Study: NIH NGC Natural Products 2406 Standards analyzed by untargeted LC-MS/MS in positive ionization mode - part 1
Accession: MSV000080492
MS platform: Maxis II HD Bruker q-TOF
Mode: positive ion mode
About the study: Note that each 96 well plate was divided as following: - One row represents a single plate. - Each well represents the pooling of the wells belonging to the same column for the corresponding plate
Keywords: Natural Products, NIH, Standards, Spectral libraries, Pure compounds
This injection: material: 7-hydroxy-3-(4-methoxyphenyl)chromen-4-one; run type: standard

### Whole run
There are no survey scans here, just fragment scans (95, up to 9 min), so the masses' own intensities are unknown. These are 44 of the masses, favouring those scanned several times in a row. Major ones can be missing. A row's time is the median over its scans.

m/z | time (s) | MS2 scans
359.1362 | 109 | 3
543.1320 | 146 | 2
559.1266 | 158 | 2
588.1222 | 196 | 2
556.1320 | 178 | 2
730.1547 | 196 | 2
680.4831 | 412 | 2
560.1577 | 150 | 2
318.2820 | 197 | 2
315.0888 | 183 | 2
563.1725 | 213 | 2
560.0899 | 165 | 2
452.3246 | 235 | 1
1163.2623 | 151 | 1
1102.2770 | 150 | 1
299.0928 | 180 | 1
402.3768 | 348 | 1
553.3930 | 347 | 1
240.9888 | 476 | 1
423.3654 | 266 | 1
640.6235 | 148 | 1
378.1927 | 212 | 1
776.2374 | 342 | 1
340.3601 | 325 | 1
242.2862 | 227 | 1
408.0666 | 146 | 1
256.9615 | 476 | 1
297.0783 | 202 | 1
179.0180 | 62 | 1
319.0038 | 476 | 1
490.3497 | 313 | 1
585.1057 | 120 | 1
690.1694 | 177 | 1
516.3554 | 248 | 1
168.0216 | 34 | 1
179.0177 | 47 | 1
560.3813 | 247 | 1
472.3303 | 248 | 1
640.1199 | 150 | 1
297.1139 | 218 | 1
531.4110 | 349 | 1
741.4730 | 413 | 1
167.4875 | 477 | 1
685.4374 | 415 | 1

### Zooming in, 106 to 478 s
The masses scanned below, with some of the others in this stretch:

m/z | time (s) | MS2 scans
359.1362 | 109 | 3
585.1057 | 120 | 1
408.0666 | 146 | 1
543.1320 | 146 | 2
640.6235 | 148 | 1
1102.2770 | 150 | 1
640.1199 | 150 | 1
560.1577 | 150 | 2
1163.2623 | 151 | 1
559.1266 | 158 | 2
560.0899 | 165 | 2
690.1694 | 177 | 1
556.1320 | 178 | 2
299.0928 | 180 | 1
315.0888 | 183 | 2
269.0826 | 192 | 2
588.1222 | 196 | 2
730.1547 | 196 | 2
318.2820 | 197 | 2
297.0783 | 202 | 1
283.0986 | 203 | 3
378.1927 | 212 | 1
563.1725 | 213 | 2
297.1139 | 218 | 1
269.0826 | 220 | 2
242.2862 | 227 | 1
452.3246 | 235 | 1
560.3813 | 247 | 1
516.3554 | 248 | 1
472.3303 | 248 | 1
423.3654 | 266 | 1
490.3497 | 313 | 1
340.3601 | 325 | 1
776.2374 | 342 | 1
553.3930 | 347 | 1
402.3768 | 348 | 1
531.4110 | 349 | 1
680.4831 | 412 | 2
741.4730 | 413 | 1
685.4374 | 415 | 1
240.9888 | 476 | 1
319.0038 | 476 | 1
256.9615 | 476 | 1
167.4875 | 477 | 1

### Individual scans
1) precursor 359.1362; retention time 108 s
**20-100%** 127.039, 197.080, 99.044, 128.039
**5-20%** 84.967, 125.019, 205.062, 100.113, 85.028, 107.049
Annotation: C16H23O9+; most likely C16H22O9 as [M+H]+. No structure assigned.
Possible structures for C16H22O9 [M+H]+ (probability): sweroside, C=CC1C(OC2OC(CO)C(O)C(O)C2O)OC=C2C(=O)OCCC21 34%; none of these 66%
Peak formulas, by exact mass: 85.028 C4H5O2+; 99.044 C5H7O2+; 107.049 C7H7O+; 127.039 C6H7O3+; 197.080 C10H13O4+

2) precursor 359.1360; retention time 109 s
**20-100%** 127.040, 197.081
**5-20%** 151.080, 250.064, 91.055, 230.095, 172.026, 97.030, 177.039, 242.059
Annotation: [M+H]+ of C16H22O9; probably sweroside, C=CC1C(OC2OC(CO)C(O)C(O)C2O)OC=C2C(=O)OCCC21 or a near isomer.
Peak formulas, by exact mass: 91.055 C7H7+; 97.030 C5H5O2+; 127.040 C6H7O3+; 177.039 C6H9O6+; 197.081 C10H13O4+

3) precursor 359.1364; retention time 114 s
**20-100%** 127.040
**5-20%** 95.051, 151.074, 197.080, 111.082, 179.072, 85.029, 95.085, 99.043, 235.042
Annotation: [M+H]+ of C16H22O9; a weak lead is sweroside, C=CC1C(OC2OC(CO)C(O)C(O)C2O)OC=C2C(=O)OCCC21 or something close to it.
Peak formulas, by exact mass: 85.029 C4H5O2+; 95.051 C6H7O+; 95.085 C7H11+; 99.043 C5H7O2+; 127.040 C6H7O3+; 151.074 C9H11O2+; 179.072 C10H11O3+; 197.080 C10H13O4+; 235.042 C8H11O8+

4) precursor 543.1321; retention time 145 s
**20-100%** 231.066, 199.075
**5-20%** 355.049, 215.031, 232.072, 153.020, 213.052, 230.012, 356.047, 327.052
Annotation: [M+H]+ of C30H22O10; a weak lead is O=C1Oc2cc(O)cc(O)c2C(c2ccc(O)cc2)C1C1C(=O)Oc2cc(O)cc(O)c2C1c1ccc(O)cc1 or something close to it.
Possible structures for C30H22O10 [M+H]+ (probability): O=C1Oc2cc(O)cc(O)c2C(c2ccc(O)cc2)C1C1C(=O)Oc2cc(O)cc(O)c2C1c1ccc(O)cc1 49%; Chamaejasmin, O=C1c2c(O)cc(O)cc2OC(c2ccc(O)cc2)C1C1C(=O)c2c(O)cc(O)cc2OC1c1ccc(O)cc1 4%; none of these 47%
Peak formulas, by exact mass: 153.020 C7H5O4+; 199.075 C13H11O2+; 213.052 C13H9O3+; 231.066 C13H11O4+; 327.052 C17H11O7+; 355.049 C18H11O8+

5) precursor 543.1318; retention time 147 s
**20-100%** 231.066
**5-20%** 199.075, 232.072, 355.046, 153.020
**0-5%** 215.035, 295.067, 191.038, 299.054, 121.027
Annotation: [M+H]+ of C30H22O10; best candidate, uncertain: O=C1Oc2cc(O)cc(O)c2C(c2ccc(O)cc2)C1C1C(=O)Oc2cc(O)cc(O)c2C1c1ccc(O)cc1.
Possible structures for C30H22O10 [M+H]+ (probability): O=C1Oc2cc(O)cc(O)c2C(c2ccc(O)cc2)C1C1C(=O)Oc2cc(O)cc(O)c2C1c1ccc(O)cc1 52%; Chamaejasmin, O=C1c2c(O)cc(O)cc2OC(c2ccc(O)cc2)C1C1C(=O)c2c(O)cc(O)cc2OC1c1ccc(O)cc1 4%; none of these 44%
Peak formulas, by exact mass: 199.075 C13H11O2+; 215.035 C12H7O4+; 231.066 C13H11O4+; 299.054 C16H11O6+; 355.046 C18H11O8+

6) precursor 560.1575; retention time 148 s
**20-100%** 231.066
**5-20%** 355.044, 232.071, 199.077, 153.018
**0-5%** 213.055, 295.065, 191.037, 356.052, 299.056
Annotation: Appears at about the same time as scan 4, and together they fit one molecule, C30H22O10, as [M+H]+ there and [M+NH4]+ here. [M+NH4]+ of C30H22O10, probably O=C1Oc2cc(O)cc(O)c2C(c2ccc(O)cc2)C1C1C(=O)Oc2cc(O)cc(O)c2C1c1ccc(O)cc1.
Possible structures for C30H22O10 [M+NH4]+ (probability): O=C1Oc2cc(O)cc(O)c2C(c2ccc(O)cc2)C1C1C(=O)Oc2cc(O)cc(O)c2C1c1ccc(O)cc1 82%; Chamaejasmin, O=C1c2c(O)cc(O)cc2OC(c2ccc(O)cc2)C1C1C(=O)c2c(O)cc(O)cc2OC1c1ccc(O)cc1 7%; none of these 11%
Peak formulas, by exact mass: 153.018 C7H5O4+; 199.077 C13H11O2+; 213.055 C13H9O3+; 231.066 C13H11O4+; 355.044 C18H11O8+

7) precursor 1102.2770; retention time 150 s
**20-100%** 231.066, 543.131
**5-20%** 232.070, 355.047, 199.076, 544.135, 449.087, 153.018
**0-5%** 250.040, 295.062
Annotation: Appears at about the same time as scan 6, and together they fit one molecule, C30H22O10, as [M+NH4]+ there and [2M+NH4]+ here. [2M+NH4]+ of C30H22O10, probably O=C1Oc2cc(O)cc(O)c2C(c2ccc(O)cc2)C1C1C(=O)Oc2cc(O)cc(O)c2C1c1ccc(O)cc1. Likely class: Neoflavonoids. Another ion of the same compound would help confirm this.
Peak formulas, by exact mass: 153.018 C7H5O4+; 199.076 C13H11O2+; 231.066 C13H11O4+; 449.087 C24H17O9+

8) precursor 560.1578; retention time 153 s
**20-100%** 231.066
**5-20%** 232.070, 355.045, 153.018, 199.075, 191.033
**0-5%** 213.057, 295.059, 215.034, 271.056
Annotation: Elutes with scan 4, and the two masses fit one molecule, C30H22O10, as [M+H]+ there and [M+NH4]+ here. [M+NH4]+ of C30H22O10, probably O=C1Oc2cc(O)cc(O)c2C(c2ccc(O)cc2)C1C1C(=O)Oc2cc(O)cc(O)c2C1c1ccc(O)cc1.
Possible structures for C30H22O10 [M+NH4]+ (probability): O=C1Oc2cc(O)cc(O)c2C(c2ccc(O)cc2)C1C1C(=O)Oc2cc(O)cc(O)c2C1c1ccc(O)cc1 81%; Chamaejasmin, O=C1c2c(O)cc(O)cc2OC(c2ccc(O)cc2)C1C1C(=O)c2c(O)cc(O)cc2OC1c1ccc(O)cc1 7%; none of these 12%
Peak formulas, by exact mass: 153.018 C7H5O4+; 191.033 C10H7O4+; 199.075 C13H11O2+; 231.066 C13H11O4+; 355.045 C18H11O8+

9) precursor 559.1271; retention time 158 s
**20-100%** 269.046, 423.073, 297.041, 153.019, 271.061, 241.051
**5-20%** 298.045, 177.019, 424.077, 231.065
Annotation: [M+H]+ of C30H22O11; probably Garcinia biflavonoid 1, O=C1c2c(O)cc(O)c(C3C(=O)c4c(O)cc(O)cc4OC3c3ccc(O)cc3)c2OC(c2ccc(O)cc2)C1O or a near isomer.
Possible structures for C30H22O11 [M+H]+ (probability): Garcinia biflavonoid 1, O=C1c2c(O)cc(O)c(C3C(=O)c4c(O)cc(O)cc4OC3c3ccc(O)cc3)c2OC(c2ccc(O)cc2)C1O 26%; O=C1CC(c2ccc(O)c(O)c2)Oc2c1c(O)cc(O)c2C1C(=O)c2c(O)cc(O)cc2OC1c1ccc(O)cc1 16%; O=C1c2c(O)cc(O)cc2OC(c2ccc(O)cc2)C1c1c(O)cc2c(c1O)C(=O)C(O)(Cc1ccc(O)cc1)O2 4%; O=C(C(O)=Cc1ccc(O)cc1)c1c(O)cc(O)c(C2C(=O)c3c(O)cc(O)cc3OC2c2ccc(O)cc2)c1O 3%; none of these 51%
Peak formulas, by exact mass: 153.019 C7H5O4+; 177.019 C9H5O4+; 231.065 C13H11O4+; 241.051 C14H9O4+; 269.046 C15H9O5+; 271.061 C15H11O5+; 297.041 C16H9O6+; 423.073 C22H15O9+

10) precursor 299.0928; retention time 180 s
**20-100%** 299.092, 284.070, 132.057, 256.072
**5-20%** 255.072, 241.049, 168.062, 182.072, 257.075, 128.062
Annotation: Ion formula C17H15O5+; adduct and structure open.
Possible structures for C17H14O5 [M+H]+ (probability): COc1ccc(-c2coc3cc(OC)cc(O)c3c2=O)cc1 19%; Alfalone, COc1ccc(-c2coc3cc(OC)c(O)cc3c2=O)cc1 6%; Apigenin dimethyl ether, COc1ccc(-c2cc(=O)c3c(O)cc(OC)cc3o2)cc1 6%; none of these 69%
Peak formulas, by exact mass: 241.049 C14H9O4+ (C3H6O lost); 299.092 precursor

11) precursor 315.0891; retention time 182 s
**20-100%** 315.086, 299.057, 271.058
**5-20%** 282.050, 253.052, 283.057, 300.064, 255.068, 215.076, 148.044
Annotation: C17H15O6+; most likely C17H14O6 as [M+H]+. No structure assigned.
Peak formulas, by exact mass: 253.052 C15H9O4+ (C2H6O2 lost); 255.068 C15H11O4+ (C2H4O2 lost); 271.058 C15H11O5+ (C2H4O lost); 283.057 C16H11O5+ (CH4O lost); 299.057 C16H11O6+ (CH4 lost); 315.086 precursor

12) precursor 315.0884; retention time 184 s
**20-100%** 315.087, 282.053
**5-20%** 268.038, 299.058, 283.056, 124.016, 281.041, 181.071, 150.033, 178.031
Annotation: Ion formula probably C17H15O6+.
Possible structures for C17H14O6 [M+H]+ (probability): Gnaphaliin b, COc1cc(O)c2c(=O)c(O)c(-c3ccccc3)oc2c1OC 4%; COc1c(OC)c2c3c(oc(=O)c4cc(O)cc(c43)CC2)c1O 3%; 2',7-Dihydroxy-4',5'-dimethoxyisoflavone, COc1cc(O)c(-c2coc3cc(O)ccc3c2=O)cc1OC 3%; none of these 90%
Peak formulas, by exact mass: 299.058 C16H11O6+ (CH4 lost); 315.087 precursor

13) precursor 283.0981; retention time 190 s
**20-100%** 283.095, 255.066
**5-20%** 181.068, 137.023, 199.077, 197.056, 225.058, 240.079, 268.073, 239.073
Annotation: C17H15O4+; most likely C17H14O4 as [M+H]+. No structure assigned.
Possible structures for C17H14O4 [M+H]+ (probability): 7-ethoxy-3-(4-hydroxyphenyl)chromen-4-one, CCOc1ccc2c(=O)c(-c3ccc(O)cc3)coc2c1 21%; 3-(4-ethoxyphenyl)-7-hydroxychromen-4-one, CCOc1ccc(-c2coc3cc(O)ccc3c2=O)cc1 17%; CCOc1ccc(C=C2Oc3cc(O)ccc3C2=O)cc1 6%; none of these 56%
Peak formulas, by exact mass: 137.023 C7H5O3+; 199.077 C13H11O2+ (C4H4O2 lost); 239.073 C15H11O3+ (C2H4O lost); 255.066 C15H11O4+ (C2H4 lost); 283.095 precursor

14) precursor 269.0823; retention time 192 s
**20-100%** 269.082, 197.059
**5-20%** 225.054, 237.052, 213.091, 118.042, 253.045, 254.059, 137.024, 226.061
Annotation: [M+H]+ of C16H12O4; probably Formononetin, COc1ccc(-c2coc3cc(O)ccc3c2=O)cc1 or a near isomer.
Possible structures for C16H12O4 [M+H]+ (probability): Formononetin, COc1ccc(-c2coc3cc(O)ccc3c2=O)cc1 28%; isoformononetin, COc1ccc2c(=O)c(-c3ccc(O)cc3)coc2c1 16%; 6-hydroxy-3-(4-methoxyphenyl)chromen-4-one, COc1ccc(-c2coc3ccc(O)cc3c2=O)cc1 9%; 7-hydroxy-3-(3-methoxyphenyl)chromen-4-one, COc1cccc(-c2coc3cc(O)ccc3c2=O)c1 4%; none of these 43%
Peak formulas, by exact mass: 137.024 C7H5O3+; 197.059 C13H9O2+ (C3H4O2 lost); 213.091 C14H13O2+ (C2O2 lost); 225.054 C14H9O3+ (C2H4O lost); 269.082 precursor

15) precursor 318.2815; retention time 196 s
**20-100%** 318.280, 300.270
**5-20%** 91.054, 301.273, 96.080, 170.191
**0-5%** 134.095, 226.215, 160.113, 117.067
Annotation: Ion formula C21H36NO+; adduct and structure open.
Peak formulas, by exact mass: 91.054 C7H7+; 96.080 C6H10N+; 134.095 C9H12N+; 160.113 C11H14N+; 170.191 C11H24N+; 226.215 C14H28NO+ (C7H8 lost); 300.270 C21H34N+ (H2O lost); 318.280 precursor

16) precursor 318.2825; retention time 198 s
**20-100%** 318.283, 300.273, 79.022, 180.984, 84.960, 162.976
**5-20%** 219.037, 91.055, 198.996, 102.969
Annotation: Ion formula C21H36NO+; adduct and structure open. A better scan would help confirm this.

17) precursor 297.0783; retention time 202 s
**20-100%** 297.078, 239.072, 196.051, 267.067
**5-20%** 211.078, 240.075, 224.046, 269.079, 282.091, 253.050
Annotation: Ion formula probably C17H13O5+.
Peak formulas, by exact mass: 211.078 C14H11O2+ (C3H2O3 lost); 239.072 C15H11O3+ (C2H2O2 lost); 253.050 C15H9O4+ (C2H4O lost); 267.067 C16H11O4+ (CH2O lost); 269.079 C16H13O4+ (CO lost); 297.078 precursor

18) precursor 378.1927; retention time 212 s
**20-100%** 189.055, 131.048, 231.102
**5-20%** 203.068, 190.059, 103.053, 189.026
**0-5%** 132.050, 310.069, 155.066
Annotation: Ion formula C20H28NO6+; adduct and structure open.
Peak formulas, by exact mass: 103.053 C8H7+; 131.048 C9H7O+; 189.055 C11H9O3+; 203.068 C12H11O3+; 231.102 C14H15O3+

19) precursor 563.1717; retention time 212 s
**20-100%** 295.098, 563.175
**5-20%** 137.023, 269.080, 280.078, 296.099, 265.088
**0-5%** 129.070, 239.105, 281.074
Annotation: Ion formula probably C32H28NaO8+. A better scan would help confirm this.
Possible structures for C16H14O4 [2M+Na]+ (probability): Imperatorin, CC(C)=CCOc1c2occc2cc2ccc(=O)oc12 13%; isoimperatorin, CC(C)=CCOc1c2ccoc2cc2oc(=O)ccc12 11%; none of these 76%
Peak formulas, by exact mass: 129.070 C10H9+; 137.023 C7H5O3+; 295.098 C18H15O4+

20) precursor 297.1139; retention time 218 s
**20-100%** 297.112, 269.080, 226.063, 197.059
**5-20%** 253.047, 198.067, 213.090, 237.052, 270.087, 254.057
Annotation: Ion formula probably C18H17O4+.
Possible structures for C18H16O4 [M+H]+ (probability): 7-ethoxy-3-(4-methoxyphenyl)-4H-chromen-4-one, CCOc1ccc2c(=O)c(-c3ccc(OC)cc3)coc2c1 42%; CCOc1ccc2cc(-c3ccc(OC)cc3)c(=O)oc2c1 6%; 7-ethoxy-3-(2-methoxyphenyl)-4H-chromen-4-one, CCOc1ccc2c(=O)c(-c3ccccc3OC)coc2c1 4%; none of these 48%
Peak formulas, by exact mass: 197.059 C13H9O2+; 213.090 C14H13O2+ (C4H4O2 lost); 237.052 C15H9O3+ (C3H8O lost); 253.047 C15H9O4+ (C3H8 lost); 269.080 C16H13O4+ (C2H4 lost); 297.112 precursor

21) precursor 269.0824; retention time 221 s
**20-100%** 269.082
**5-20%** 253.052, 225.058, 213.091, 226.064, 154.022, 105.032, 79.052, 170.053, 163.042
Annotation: C16H13O4+; most likely C16H12O4 as [M+H]+. No structure assigned.

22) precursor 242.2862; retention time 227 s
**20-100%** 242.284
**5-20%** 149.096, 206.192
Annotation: Ion formula C16H36N+; adduct and structure open. A better scan would help confirm this.

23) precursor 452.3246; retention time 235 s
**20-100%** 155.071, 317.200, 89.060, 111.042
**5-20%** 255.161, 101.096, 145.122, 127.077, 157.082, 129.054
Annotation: [M+NH4]+ of C22H42O8; best candidate, uncertain: Bis[2-(2-butoxyethoxy)ethyl] hexandioate, CCCCOCCOCCOC(=O)CCCCC(=O)OCCOCCOCCCC.
Possible structures for C22H42O8 [M+NH4]+ (probability): Bis[2-(2-butoxyethoxy)ethyl] hexandioate, CCCCOCCOCCOC(=O)CCCCC(=O)OCCOCCOCCCC 60%; none of these 40%
Peak formulas, by exact mass: 89.060 C4H9O2+; 101.096 C6H13O+; 127.077 C7H11O2+; 129.054 C6H9O3+; 145.122 C8H17O2+; 155.071 C8H11O3+

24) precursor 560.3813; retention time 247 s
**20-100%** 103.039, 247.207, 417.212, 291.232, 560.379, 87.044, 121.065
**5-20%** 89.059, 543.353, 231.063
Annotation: [M+NH4]+ of C29H50O9; a weak lead is CCCCCCCCCc1ccc(OCCOCCOCCOCCOCCOCCOCC(=O)O)cc1 or something close to it.
Possible structures for C29H50O9 [M+NH4]+ (probability): CCCCCCCCCc1ccc(OCCOCCOCCOCCOCCOCCOCC(=O)O)cc1 27%; CCC(C)CCC(CC)c1ccc(OCCOCCOCCOCCOCCOCCOCC(=O)O)cc1 10%; CCCCCCC(C)(C)c1ccc(OCCOCCOCCOCCOCCOCCOCC(=O)O)cc1 (in silico) 3%; none of these 60%
Peak formulas, by exact mass: 87.044 C4H7O2+; 89.059 C4H9O2+; 103.039 C4H7O3+; 121.065 C8H9O+; 231.063 C13H11O4+; 247.207 C17H27O+; 291.232 C19H31O2+; 417.212 C20H33O9+; 543.353 C29H51O9+ (NH3 lost); 560.379 precursor

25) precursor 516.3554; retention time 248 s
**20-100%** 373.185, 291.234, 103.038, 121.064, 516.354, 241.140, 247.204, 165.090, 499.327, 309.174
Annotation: [M+NH4]+ of C27H46O8; a weak lead is CCCCCCCCCc1ccc(OCCOCCOCCOCCOCCOCC(=O)O)cc1 or something close to it. A better scan would help confirm this.
Possible structures for C27H46O8 [M+NH4]+ (probability): CCCCCCCCCc1ccc(OCCOCCOCCOCCOCCOCC(=O)O)cc1 34%; CCC(C)CCC(CC)c1ccc(OCCOCCOCCOCCOCCOCC(=O)O)cc1 7%; none of these 59%
Peak formulas, by exact mass: 103.038 C4H7O3+; 121.064 C8H9O+; 165.090 C10H13O2+; 247.204 C17H27O+; 291.234 C19H31O2+; 373.185 C18H29O8+; 499.327 C27H47O8+ (NH3 lost); 516.354 precursor

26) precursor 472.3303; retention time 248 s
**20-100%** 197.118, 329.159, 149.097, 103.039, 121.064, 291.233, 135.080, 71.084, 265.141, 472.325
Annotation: Ion formula C25H46NO7+; adduct and structure open.
Peak formulas, by exact mass: 71.084 C5H11+; 103.039 C4H7O3+; 121.064 C8H9O+; 135.080 C9H11O+; 149.097 C10H13O+; 197.118 C11H17O3+; 291.233 C19H31O2+; 329.159 C16H25O7+; 472.325 precursor

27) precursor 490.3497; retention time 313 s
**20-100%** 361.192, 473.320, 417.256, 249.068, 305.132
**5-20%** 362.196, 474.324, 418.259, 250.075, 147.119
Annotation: Ion formula probably C29H49NO3P+. Likely class: Benzene and substituted derivatives. A better scan would help confirm this.
Possible structures for C29H45O3P [M+NH4]+ (probability): bis(2,4-ditert-butylphenyl) methyl phosphite, COP(Oc1ccc(C(C)(C)C)cc1C(C)(C)C)Oc1ccc(C(C)(C)C)cc1C(C)(C)C 25%; CC(C)(C)c1ccc(OP(C)(=O)Oc2ccc(C(C)(C)C)cc2C(C)(C)C)c(C(C)(C)C)c1 7%; none of these 68%
Peak formulas, by exact mass: 305.132 C17H22O3P+; 361.192 C21H30O3P+; 417.256 C25H38O3P+ (C4H11N lost); 473.320 C29H46O3P+ (NH3 lost)

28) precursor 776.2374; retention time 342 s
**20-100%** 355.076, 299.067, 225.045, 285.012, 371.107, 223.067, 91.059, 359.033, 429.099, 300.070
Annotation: Reads as siloxane background ion. A better scan would help confirm this.

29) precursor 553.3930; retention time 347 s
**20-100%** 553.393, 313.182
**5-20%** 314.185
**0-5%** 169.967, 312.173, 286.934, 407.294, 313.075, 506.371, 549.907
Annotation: Ion formula probably C30H58NaO5S+.
Possible structures for C30H58O5S [M+Na]+ (probability): Didodecyl 3,3'-sulphinylbispropionate, CCCCCCCCCCCCOC(=O)CC[S+]([O-])CCC(=O)OCCCCCCCCCCCC 35%; none of these 65%

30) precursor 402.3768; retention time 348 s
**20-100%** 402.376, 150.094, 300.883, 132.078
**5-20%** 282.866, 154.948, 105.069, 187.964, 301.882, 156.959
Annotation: Ion formula probably C27H48NO+. A better scan would help confirm this. Some main peaks are unassigned, so the spectrum may be mixed.

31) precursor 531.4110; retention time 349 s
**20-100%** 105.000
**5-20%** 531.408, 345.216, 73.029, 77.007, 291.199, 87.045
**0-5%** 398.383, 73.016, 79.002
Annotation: C30H59O5S+; most likely C30H58O5S as [M+H]+. No structure assigned.
Peak formulas, by exact mass: 73.029 C3H5O2+; 77.007 C2H5OS+; 87.045 C4H7O2+; 105.000 C3H5O2S+; 531.408 precursor

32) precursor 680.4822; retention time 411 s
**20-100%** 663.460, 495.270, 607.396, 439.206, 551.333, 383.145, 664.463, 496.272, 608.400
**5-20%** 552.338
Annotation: [M+NH4]+ of C42H63O4P, probably Tris(2,4-di-tert-butylphenyl)phosphate, CC(C)(C)c1ccc(OP(=O)(Oc2ccc(C(C)(C)C)cc2C(C)(C)C)Oc2ccc(C(C)(C)C)cc2C(C)(C)C)c(C(C)(C)C)c1.
Possible structures for C42H63O4P [M+NH4]+ (probability): Tris(2,4-di-tert-butylphenyl)phosphate, CC(C)(C)c1ccc(OP(=O)(Oc2ccc(C(C)(C)C)cc2C(C)(C)C)Oc2ccc(C(C)(C)C)cc2C(C)(C)C)c(C(C)(C)C)c1 85%; none of these 15%
Peak formulas, by exact mass: 439.206 C26H32O4P+; 495.270 C30H40O4P+; 551.333 C34H48O4P+; 607.396 C38H56O4P+ (C4H11N lost); 663.460 C42H64O4P+ (NH3 lost)

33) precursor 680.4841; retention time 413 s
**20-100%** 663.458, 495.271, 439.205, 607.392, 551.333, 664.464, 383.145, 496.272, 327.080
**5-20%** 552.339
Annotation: [M+NH4]+ of C42H63O4P, probably Tris(2,4-di-tert-butylphenyl)phosphate, CC(C)(C)c1ccc(OP(=O)(Oc2ccc(C(C)(C)C)cc2C(C)(C)C)Oc2ccc(C(C)(C)C)cc2C(C)(C)C)c(C(C)(C)C)c1. Likely class: Organic phosphoric acids and derivatives.
Possible structures for C42H63O4P [M+NH4]+ (probability): Tris(2,4-di-tert-butylphenyl)phosphate, CC(C)(C)c1ccc(OP(=O)(Oc2ccc(C(C)(C)C)cc2C(C)(C)C)Oc2ccc(C(C)(C)C)cc2C(C)(C)C)c(C(C)(C)C)c1 84%; none of these 16%
Peak formulas, by exact mass: 383.145 C22H24O4P+; 439.205 C26H32O4P+; 495.271 C30H40O4P+; 551.333 C34H48O4P+; 607.392 C38H56O4P+ (C4H11N lost); 663.458 C42H64O4P+ (NH3 lost)

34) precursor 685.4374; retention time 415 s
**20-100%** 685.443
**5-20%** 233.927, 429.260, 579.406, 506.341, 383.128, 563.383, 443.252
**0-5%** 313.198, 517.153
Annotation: Elutes with scan 32, and the two masses fit one molecule, C42H63O4P, as [M+NH4]+ there and [M+Na]+ here. So this ion is probably C42H63NaO4P+.
Peak formulas, by exact mass: 313.198 C24H25+; 429.260 C26H38O3P+; 685.443 precursor

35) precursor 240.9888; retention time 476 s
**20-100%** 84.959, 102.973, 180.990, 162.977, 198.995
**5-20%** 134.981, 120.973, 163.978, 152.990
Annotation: Reads as inorganic or metal-containing ion.

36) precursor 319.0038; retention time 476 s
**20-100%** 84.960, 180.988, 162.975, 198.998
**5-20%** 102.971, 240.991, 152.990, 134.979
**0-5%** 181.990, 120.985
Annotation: Reads as inorganic or metal-containing ion.

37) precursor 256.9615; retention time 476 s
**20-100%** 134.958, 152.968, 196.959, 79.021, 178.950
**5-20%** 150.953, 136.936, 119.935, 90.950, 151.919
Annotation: Reads as inorganic or metal-containing ion.

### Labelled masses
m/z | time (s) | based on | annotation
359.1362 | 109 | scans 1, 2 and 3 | likely sweroside or an isomer, C16H22O9 [M+H]+
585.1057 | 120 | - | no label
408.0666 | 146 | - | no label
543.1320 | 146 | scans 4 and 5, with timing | probably [M+H]+ of the molecule that gives 560.1577 (C30H22O10)
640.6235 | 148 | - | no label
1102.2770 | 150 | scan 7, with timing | probably [2M+NH4]+ of the molecule that gives 560.1577 (C30H22O10)
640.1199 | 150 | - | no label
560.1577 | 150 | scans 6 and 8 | likely O=C1Oc2cc(O)cc(O)c2C(c2ccc(O)cc2)C1C1C(=O)Oc2cc(O)cc(O)c2C1c1ccc(O)cc1, C30H22O10 [M+NH4]+
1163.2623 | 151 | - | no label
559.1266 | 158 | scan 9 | likely Garcinia biflavonoid 1 or an isomer, C30H22O11 [M+H]+
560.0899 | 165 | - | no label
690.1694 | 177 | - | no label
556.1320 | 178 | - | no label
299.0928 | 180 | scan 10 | C17H15O5+
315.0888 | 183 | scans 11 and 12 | probably C17H14O6 [M+H]+
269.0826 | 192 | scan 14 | likely Formononetin or an isomer, C16H12O4 [M+H]+
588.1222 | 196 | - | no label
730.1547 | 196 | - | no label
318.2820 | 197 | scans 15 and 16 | C21H36NO+
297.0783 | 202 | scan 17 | tentatively C17H13O5+
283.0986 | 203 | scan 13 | probably C17H14O4 [M+H]+
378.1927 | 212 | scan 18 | C20H28NO6+
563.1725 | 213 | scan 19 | tentatively C32H28NaO8+
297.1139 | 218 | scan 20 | tentatively C18H17O4+
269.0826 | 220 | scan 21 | probably C16H12O4 [M+H]+
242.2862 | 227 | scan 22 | probably C16H36N+
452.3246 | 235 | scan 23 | tentatively Bis[2-(2-butoxyethoxy)ethyl] hexandioate, C22H42O8 [M+NH4]+, usually a lab contaminant
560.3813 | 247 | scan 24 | tentatively CCCCCCCCCc1ccc(OCCOCCOCCOCCOCCOCCOCC(=O)O)cc1 or an isomer, C29H50O9 [M+NH4]+, usually a lab contaminant
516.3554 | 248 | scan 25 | tentatively CCCCCCCCCc1ccc(OCCOCCOCCOCCOCCOCC(=O)O)cc1 or an isomer, C27H46O8 [M+NH4]+, usually a lab contaminant
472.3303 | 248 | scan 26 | C25H46NO7+
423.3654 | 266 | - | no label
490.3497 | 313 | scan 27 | tentatively C29H49NO3P+
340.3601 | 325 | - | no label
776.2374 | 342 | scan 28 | probably a siloxane background ion
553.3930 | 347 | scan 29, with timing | probably [M+Na]+ of the molecule that gives 531.4110 (C30H58O5S)
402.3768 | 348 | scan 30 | tentatively C27H48NO+ (the spectrum may be mixed)
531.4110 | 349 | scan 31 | probably C30H58O5S [M+H]+
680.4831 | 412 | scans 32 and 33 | likely Tris(2,4-di-tert-butylphenyl)phosphate, C42H63O4P [M+NH4]+, usually a lab contaminant
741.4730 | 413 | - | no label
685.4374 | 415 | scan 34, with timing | probably [M+Na]+ of the molecule that gives 680.4831 (likely Tris(2,4-di-tert-butylphenyl)phosphate), usually a lab contaminant
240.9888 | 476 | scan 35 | probably an inorganic or metal-containing ion
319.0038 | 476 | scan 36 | probably an inorganic or metal-containing ion
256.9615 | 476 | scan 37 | probably an inorganic or metal-containing ion
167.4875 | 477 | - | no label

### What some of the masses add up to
- At 150 s, 3 masses probably come from one molecule, likely O=C1Oc2cc(O)cc(O)c2C(c2ccc(O)cc2)C1C1C(=O)Oc2cc(O)cc(O)c2C1c1ccc(O)cc1 (C30H22O10): 560.1577 [M+NH4]+, 543.1320 [M+H]+ and 1102.2770 [2M+NH4]+.
- At 349 s, 2 masses probably come from one molecule, C30H58O5S: 531.4110 [M+H]+ and 553.3930 [M+Na]+.
- At 412 s, 2 masses probably come from one molecule, likely Tris(2,4-di-tert-butylphenyl)phosphate (C42H63O4P), usually a lab contaminant: 680.4831 [M+NH4]+ and 685.4374 [M+Na]+.